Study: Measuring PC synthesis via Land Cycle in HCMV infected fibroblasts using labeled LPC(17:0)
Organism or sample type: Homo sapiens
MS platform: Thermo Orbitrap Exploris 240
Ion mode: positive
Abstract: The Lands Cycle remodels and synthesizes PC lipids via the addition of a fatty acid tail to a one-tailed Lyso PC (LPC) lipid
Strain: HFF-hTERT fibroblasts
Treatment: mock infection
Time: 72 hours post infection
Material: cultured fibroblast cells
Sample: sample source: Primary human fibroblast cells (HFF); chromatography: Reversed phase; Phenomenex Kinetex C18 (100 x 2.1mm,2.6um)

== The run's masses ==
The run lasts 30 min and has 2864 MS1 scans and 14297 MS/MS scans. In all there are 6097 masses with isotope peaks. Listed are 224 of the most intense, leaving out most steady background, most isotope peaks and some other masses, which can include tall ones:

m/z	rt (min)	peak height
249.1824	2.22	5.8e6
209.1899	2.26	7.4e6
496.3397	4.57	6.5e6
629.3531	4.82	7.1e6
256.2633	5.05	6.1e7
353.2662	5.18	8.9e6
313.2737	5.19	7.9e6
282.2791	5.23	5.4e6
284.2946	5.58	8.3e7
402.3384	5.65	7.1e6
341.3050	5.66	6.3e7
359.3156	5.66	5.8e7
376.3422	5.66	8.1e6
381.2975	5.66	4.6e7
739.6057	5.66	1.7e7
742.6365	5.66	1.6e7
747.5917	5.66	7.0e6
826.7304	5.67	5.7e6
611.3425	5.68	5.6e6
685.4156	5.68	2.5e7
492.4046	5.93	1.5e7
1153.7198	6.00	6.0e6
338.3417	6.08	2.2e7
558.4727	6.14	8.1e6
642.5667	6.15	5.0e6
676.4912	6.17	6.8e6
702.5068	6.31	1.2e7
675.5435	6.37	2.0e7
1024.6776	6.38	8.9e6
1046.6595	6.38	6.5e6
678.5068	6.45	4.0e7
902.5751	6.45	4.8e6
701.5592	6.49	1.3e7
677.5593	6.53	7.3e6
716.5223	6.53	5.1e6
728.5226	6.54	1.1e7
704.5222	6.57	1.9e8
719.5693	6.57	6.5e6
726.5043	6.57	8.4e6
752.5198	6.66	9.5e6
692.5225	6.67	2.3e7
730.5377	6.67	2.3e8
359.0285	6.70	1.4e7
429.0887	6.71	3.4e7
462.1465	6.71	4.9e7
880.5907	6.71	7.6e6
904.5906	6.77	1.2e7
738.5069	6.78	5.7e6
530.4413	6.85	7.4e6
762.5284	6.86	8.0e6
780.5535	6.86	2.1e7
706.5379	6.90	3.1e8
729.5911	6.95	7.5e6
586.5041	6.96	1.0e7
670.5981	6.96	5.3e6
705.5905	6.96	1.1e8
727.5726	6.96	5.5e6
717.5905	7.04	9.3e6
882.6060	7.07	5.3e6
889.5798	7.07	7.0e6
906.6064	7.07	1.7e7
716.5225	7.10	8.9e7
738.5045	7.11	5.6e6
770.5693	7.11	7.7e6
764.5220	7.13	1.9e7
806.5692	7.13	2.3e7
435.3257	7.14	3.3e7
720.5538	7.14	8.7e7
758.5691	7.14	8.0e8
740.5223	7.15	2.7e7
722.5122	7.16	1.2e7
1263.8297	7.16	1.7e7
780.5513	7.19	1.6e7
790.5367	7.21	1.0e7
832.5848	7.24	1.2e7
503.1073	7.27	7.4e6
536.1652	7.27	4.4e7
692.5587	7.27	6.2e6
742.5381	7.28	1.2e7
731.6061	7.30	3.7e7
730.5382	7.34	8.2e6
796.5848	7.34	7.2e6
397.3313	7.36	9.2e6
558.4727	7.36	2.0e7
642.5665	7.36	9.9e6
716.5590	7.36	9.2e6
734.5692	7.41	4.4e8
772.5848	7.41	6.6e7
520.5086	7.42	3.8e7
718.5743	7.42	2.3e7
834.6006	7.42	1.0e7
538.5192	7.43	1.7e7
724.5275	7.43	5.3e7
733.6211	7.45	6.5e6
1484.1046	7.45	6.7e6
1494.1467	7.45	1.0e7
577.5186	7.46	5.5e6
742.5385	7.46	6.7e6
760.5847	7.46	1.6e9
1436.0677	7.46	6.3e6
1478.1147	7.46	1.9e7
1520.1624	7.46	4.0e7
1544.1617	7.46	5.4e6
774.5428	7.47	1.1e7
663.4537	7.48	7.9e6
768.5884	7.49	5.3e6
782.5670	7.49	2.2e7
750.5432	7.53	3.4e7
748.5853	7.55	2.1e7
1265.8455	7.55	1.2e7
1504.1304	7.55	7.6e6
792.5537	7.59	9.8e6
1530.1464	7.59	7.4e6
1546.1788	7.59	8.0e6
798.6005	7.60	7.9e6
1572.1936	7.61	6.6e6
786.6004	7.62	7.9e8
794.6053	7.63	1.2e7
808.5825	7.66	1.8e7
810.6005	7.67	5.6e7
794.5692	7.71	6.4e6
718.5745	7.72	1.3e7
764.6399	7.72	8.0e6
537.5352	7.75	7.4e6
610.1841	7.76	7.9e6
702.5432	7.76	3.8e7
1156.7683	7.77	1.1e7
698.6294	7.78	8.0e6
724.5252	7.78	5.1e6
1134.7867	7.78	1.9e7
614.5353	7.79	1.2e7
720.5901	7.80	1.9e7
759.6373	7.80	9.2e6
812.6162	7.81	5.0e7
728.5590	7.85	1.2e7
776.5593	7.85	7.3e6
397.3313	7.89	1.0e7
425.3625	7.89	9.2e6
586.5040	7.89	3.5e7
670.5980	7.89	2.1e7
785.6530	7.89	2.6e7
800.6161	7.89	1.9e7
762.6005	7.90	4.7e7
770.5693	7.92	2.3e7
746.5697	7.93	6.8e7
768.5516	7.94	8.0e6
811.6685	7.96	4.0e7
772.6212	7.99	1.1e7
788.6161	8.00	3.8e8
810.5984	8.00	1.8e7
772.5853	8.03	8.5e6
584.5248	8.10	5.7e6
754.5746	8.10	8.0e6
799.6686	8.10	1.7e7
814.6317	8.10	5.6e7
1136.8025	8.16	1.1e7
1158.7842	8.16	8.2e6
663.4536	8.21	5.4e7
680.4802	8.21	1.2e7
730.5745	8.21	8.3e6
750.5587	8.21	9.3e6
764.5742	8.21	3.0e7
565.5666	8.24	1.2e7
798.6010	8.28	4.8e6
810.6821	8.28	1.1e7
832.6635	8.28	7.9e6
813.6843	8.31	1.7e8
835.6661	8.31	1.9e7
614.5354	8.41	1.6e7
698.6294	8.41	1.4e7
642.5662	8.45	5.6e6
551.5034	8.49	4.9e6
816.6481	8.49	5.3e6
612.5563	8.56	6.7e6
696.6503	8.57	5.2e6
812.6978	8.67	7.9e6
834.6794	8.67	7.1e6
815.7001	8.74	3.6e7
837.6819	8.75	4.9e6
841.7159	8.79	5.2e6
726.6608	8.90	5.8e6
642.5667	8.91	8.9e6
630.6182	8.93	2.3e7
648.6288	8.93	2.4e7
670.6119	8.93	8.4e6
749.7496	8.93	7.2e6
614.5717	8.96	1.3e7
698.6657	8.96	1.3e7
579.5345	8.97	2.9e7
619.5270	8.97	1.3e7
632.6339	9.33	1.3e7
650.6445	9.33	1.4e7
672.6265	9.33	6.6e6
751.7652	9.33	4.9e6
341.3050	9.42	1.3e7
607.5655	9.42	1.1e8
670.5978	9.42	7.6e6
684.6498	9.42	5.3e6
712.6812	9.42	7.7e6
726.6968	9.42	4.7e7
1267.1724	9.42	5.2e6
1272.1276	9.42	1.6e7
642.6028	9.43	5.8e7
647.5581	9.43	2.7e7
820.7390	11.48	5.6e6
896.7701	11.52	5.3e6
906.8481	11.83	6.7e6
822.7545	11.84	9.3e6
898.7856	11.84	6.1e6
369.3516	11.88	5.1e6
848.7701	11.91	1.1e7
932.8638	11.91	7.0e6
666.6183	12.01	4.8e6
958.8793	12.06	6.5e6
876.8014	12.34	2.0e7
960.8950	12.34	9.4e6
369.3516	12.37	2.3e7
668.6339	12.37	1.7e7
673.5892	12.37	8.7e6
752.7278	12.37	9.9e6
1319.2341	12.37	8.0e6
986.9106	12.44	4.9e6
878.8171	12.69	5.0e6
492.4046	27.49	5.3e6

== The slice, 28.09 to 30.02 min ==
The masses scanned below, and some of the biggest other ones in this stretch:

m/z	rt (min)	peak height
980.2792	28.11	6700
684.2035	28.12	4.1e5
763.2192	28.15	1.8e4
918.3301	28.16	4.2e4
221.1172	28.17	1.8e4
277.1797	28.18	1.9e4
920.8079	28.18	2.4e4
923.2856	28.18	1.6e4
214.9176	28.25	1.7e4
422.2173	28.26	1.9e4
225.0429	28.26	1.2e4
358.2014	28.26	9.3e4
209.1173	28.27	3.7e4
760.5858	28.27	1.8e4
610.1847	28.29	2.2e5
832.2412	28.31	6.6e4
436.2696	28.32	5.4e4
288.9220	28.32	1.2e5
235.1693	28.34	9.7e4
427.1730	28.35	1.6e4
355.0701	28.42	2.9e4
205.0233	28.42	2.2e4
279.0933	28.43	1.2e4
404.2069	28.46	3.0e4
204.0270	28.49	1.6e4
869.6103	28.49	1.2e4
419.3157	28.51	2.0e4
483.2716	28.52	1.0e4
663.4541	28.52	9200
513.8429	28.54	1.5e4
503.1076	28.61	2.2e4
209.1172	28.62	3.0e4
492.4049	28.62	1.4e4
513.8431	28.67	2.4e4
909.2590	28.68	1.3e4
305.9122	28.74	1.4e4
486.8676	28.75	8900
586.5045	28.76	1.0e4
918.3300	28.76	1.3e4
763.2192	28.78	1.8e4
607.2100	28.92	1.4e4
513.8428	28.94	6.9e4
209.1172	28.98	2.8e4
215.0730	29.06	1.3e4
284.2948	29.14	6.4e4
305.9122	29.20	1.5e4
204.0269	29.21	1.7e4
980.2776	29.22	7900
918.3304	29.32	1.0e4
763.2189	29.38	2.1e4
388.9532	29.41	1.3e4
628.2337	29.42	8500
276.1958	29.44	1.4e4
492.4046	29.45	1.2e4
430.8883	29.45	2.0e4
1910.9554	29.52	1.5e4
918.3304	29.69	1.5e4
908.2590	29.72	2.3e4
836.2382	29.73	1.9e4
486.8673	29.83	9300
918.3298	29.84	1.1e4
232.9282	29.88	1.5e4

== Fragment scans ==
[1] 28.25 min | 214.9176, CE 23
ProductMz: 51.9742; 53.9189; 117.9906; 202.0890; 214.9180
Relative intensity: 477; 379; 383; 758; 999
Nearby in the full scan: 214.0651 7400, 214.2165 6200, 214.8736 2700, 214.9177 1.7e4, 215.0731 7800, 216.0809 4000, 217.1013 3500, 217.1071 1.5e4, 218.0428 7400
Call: Reads as inorganic or metal-containing ion. This scan alone may not settle the call.

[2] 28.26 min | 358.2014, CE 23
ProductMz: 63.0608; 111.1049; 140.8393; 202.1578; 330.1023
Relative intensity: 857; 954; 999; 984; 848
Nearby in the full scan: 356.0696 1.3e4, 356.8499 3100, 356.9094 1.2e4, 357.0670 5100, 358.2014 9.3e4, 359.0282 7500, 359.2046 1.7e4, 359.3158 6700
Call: Tentative composition C21H28NO4+. This scan alone may not settle the call.

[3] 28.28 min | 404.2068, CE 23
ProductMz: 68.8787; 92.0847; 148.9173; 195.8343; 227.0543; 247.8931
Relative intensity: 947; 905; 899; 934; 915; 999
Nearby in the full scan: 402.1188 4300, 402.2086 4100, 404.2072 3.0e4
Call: Tentative composition C22H30NO6+. Some main peaks are unassigned, so the spectrum may be mixed.

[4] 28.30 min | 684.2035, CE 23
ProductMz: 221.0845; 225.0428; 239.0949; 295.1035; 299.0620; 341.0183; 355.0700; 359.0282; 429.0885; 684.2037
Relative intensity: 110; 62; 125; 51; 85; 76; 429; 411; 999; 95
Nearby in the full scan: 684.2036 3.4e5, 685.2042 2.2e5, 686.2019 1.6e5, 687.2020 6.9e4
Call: Reads as siloxane background ion.

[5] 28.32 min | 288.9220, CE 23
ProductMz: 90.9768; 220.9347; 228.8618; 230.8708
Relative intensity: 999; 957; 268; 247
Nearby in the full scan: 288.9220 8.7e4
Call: Reads as inorganic or metal-containing ion.

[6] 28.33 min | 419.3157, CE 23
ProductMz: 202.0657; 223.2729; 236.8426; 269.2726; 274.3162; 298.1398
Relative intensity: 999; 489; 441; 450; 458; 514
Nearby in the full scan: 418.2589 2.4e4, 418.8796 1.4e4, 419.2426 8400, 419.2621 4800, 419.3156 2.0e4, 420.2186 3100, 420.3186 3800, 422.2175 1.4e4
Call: Tentative composition C26H43O4+. This scan alone may not settle the call. Some main peaks are unassigned, so the spectrum may be mixed. The spectrum may be mixed.

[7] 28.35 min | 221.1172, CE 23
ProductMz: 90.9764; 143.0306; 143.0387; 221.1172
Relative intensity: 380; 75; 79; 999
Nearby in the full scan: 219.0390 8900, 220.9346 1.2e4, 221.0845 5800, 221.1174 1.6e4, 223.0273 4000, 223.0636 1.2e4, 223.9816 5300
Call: Tentative composition C13H17O3+. Possibly formed in the source. The spectrum may be mixed.

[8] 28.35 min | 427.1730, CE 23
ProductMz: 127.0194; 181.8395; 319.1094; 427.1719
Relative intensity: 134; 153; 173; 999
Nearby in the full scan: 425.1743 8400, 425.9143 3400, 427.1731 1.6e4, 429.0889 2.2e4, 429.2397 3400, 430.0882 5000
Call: Tentative composition C22H28NaO7+. Another ion of the same compound would help confirm this.

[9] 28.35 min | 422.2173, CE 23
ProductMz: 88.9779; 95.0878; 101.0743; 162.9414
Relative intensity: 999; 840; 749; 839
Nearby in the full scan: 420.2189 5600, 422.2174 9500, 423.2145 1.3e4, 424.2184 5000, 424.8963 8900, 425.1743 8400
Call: Tentative composition C22H32NO7+. This scan alone may not settle the call. Some main peaks are unassigned, so the spectrum may be mixed.

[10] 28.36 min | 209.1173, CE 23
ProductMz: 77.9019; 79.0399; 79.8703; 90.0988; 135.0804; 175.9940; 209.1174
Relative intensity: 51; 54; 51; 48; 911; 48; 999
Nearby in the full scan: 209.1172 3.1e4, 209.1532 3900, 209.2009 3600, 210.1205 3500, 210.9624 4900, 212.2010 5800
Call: Tentative composition C12H17O3+.
Assigned peaks:
  209.1174 C12H17O3+ (precursor)
  135.0804 C9H11O+ (C3H6O2 lost)

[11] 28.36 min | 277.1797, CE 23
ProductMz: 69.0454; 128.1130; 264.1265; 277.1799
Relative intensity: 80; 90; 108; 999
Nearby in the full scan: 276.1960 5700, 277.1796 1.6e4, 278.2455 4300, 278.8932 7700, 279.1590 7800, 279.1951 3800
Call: Tentative composition C17H25O3+. This scan alone may not settle the call.

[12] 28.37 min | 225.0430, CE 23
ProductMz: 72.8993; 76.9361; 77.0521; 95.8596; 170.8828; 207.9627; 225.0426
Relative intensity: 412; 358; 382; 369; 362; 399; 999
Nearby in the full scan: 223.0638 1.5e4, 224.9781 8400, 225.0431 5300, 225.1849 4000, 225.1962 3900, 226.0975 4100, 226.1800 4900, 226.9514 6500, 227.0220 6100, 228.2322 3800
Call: Reads as inorganic or metal-containing ion. The spectrum may be mixed.

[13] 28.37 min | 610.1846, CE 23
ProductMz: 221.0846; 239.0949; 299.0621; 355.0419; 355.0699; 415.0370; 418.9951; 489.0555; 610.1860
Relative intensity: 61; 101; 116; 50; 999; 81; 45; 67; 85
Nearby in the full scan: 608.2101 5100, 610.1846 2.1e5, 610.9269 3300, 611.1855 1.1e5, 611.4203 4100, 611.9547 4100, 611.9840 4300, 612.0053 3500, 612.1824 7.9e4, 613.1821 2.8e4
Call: Reads as siloxane background ion.

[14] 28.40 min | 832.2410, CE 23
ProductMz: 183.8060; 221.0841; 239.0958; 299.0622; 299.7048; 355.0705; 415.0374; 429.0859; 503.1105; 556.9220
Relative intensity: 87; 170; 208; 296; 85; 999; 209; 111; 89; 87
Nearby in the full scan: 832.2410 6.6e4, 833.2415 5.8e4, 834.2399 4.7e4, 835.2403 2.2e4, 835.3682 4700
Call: Reads as siloxane background ion.

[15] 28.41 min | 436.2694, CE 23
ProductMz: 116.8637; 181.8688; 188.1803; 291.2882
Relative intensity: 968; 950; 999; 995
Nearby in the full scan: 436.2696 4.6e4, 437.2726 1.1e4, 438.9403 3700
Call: Tentative composition C24H38NO6+. Some main peaks are unassigned, so the spectrum may be mixed.

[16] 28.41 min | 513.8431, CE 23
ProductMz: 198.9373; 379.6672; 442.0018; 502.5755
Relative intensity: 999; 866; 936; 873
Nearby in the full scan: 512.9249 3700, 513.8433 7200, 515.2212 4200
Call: Reads as inorganic or metal-containing ion.

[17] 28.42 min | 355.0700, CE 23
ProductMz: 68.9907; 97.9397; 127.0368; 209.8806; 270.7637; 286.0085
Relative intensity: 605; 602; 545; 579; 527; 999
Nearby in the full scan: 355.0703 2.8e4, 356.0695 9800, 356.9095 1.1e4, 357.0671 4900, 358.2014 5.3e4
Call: Reads as siloxane background ion. This scan alone may not settle the call.

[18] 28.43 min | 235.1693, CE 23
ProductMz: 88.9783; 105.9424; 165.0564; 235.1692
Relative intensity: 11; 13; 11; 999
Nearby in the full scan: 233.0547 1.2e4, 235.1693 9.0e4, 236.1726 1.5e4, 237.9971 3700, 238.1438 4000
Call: Composition C15H23O2+; not identified further. This scan alone may not settle the call.

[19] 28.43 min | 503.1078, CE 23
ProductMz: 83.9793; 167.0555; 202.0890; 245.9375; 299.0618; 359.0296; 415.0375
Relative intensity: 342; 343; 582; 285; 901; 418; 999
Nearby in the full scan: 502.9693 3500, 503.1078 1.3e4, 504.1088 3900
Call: Reads as siloxane background ion.

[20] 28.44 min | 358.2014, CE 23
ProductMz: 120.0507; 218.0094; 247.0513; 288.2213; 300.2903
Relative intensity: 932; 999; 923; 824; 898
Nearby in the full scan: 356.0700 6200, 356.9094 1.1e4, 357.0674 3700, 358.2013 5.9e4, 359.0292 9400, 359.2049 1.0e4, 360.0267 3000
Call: Tentative composition C21H28NO4+. This scan alone may not settle the call. Some main peaks are unassigned, so the spectrum may be mixed.

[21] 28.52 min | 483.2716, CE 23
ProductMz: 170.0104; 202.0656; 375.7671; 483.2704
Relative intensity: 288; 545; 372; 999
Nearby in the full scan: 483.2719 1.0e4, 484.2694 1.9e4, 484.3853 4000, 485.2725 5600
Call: Tentative composition C27H40NaO6+. Another ion of the same compound would help confirm this. Some main peaks are unassigned, so the spectrum may be mixed.

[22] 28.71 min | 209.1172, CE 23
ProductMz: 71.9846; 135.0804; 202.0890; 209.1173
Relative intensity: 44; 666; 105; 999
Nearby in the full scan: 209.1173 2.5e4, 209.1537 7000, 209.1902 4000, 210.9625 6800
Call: Composition C12H17O3+; not identified further.
Assigned peaks:
  209.1173 C12H17O3+ (precursor)
  135.0804 C9H11O+ (C3H6O2 lost)

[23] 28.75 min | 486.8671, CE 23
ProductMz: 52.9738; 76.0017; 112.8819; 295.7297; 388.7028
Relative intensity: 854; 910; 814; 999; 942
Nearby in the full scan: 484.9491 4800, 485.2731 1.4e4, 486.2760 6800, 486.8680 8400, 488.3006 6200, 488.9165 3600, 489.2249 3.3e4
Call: Reads as inorganic or metal-containing ion.

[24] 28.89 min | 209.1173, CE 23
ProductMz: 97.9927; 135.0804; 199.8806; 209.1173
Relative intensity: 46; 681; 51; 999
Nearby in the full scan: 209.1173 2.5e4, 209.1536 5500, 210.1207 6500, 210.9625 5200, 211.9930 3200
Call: Composition C12H17O3+; not identified further.
Assigned peaks:
  209.1173 C12H17O3+ (precursor)
  135.0804 C9H11O+ (C3H6O2 lost)

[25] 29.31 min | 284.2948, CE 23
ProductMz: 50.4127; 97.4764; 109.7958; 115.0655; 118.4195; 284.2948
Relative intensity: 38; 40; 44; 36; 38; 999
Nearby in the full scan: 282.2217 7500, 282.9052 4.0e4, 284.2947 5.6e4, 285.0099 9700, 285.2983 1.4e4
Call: Tentative composition C18H38NO+. This scan alone may not settle the call.

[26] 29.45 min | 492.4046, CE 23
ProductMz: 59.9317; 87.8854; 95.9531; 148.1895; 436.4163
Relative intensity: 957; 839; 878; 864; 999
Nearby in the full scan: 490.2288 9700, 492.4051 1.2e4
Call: Tentative composition C30H54NO4+. Some main peaks are unassigned, so the spectrum may be mixed.

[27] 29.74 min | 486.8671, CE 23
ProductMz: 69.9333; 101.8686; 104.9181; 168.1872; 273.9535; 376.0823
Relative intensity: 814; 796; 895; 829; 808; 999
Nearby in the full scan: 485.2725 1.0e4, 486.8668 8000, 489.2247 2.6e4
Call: Reads as inorganic or metal-containing ion.

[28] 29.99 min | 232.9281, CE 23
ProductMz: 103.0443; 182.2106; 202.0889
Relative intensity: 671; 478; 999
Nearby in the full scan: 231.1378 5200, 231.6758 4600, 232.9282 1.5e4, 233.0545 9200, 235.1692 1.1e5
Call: Tentative composition C5H3ClNaO5S+. Another ion of the same compound would help confirm this.

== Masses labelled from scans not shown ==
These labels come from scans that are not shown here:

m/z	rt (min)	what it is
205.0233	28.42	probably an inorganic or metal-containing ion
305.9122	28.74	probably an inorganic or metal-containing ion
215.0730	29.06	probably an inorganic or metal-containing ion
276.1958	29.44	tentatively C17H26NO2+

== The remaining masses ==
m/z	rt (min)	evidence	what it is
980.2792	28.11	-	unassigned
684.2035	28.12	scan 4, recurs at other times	probably a siloxane background ion (perhaps background, or a peak's tail)
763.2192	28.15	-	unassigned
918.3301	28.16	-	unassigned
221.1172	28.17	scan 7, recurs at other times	tentatively C13H17O3+ (the spectrum may be mixed) (perhaps background, or a peak's tail)
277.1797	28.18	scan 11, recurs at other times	tentatively C17H25O3+ (perhaps background, or a peak's tail)
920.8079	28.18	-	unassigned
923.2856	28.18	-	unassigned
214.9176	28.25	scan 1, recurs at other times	probably an inorganic or metal-containing ion (perhaps background, or a peak's tail)
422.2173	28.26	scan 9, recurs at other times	tentatively C22H32NO7+ (the spectrum may be mixed) (perhaps background, or a peak's tail)
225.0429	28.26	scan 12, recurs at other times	probably an inorganic or metal-containing ion (perhaps background, or a peak's tail)
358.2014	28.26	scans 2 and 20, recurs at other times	tentatively C21H28NO4+ (perhaps background, or a peak's tail)
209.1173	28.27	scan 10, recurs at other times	tentatively C12H17O3+ (perhaps background, or a peak's tail)
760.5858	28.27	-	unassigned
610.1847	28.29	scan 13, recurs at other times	probably a siloxane background ion (perhaps background, or a peak's tail)
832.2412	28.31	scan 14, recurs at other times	probably a siloxane background ion (perhaps background, or a peak's tail)
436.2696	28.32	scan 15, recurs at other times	tentatively C24H38NO6+ (the spectrum may be mixed) (perhaps background, or a peak's tail)
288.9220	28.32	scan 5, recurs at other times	probably an inorganic or metal-containing ion (perhaps background, or a peak's tail)
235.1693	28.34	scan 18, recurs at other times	probably C15H23O2+ (perhaps background, or a peak's tail)
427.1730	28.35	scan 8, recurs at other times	tentatively C22H28NaO7+ (perhaps background, or a peak's tail)
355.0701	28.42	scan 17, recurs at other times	probably a siloxane background ion (perhaps background, or a peak's tail)
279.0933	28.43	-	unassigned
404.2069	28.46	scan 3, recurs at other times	tentatively C22H30NO6+ (the spectrum may be mixed) (perhaps background, or a peak's tail)
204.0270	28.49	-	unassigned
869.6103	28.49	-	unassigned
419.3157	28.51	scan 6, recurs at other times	tentatively C26H43O4+ (the spectrum may be mixed) (perhaps background, or a peak's tail)
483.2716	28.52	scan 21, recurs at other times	tentatively C27H40NaO6+ (the spectrum may be mixed) (perhaps background, or a peak's tail)
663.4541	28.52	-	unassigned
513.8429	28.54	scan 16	probably an inorganic or metal-containing ion
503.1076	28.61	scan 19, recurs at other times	probably a siloxane background ion (perhaps background, or a peak's tail)
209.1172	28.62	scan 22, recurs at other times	C12H17O3+ (perhaps background, or a peak's tail)
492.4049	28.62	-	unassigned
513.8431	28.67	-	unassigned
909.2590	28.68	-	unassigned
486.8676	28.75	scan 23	probably an inorganic or metal-containing ion
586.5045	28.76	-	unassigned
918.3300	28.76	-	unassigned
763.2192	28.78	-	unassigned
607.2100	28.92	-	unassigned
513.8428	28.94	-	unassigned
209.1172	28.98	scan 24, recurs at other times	C12H17O3+ (perhaps background, or a peak's tail)
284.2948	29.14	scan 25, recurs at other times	tentatively C18H38NO+ (perhaps background, or a peak's tail)
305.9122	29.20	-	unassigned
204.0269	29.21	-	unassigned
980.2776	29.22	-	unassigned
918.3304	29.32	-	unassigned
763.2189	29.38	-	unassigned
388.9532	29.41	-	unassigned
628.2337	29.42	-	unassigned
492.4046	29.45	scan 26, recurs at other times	tentatively C30H54NO4+ (the spectrum may be mixed) (perhaps background, or a peak's tail)
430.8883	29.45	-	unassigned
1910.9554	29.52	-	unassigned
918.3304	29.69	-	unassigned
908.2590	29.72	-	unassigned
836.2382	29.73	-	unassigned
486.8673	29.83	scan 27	probably an inorganic or metal-containing ion
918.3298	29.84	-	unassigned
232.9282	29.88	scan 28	tentatively C5H3ClNaO5S+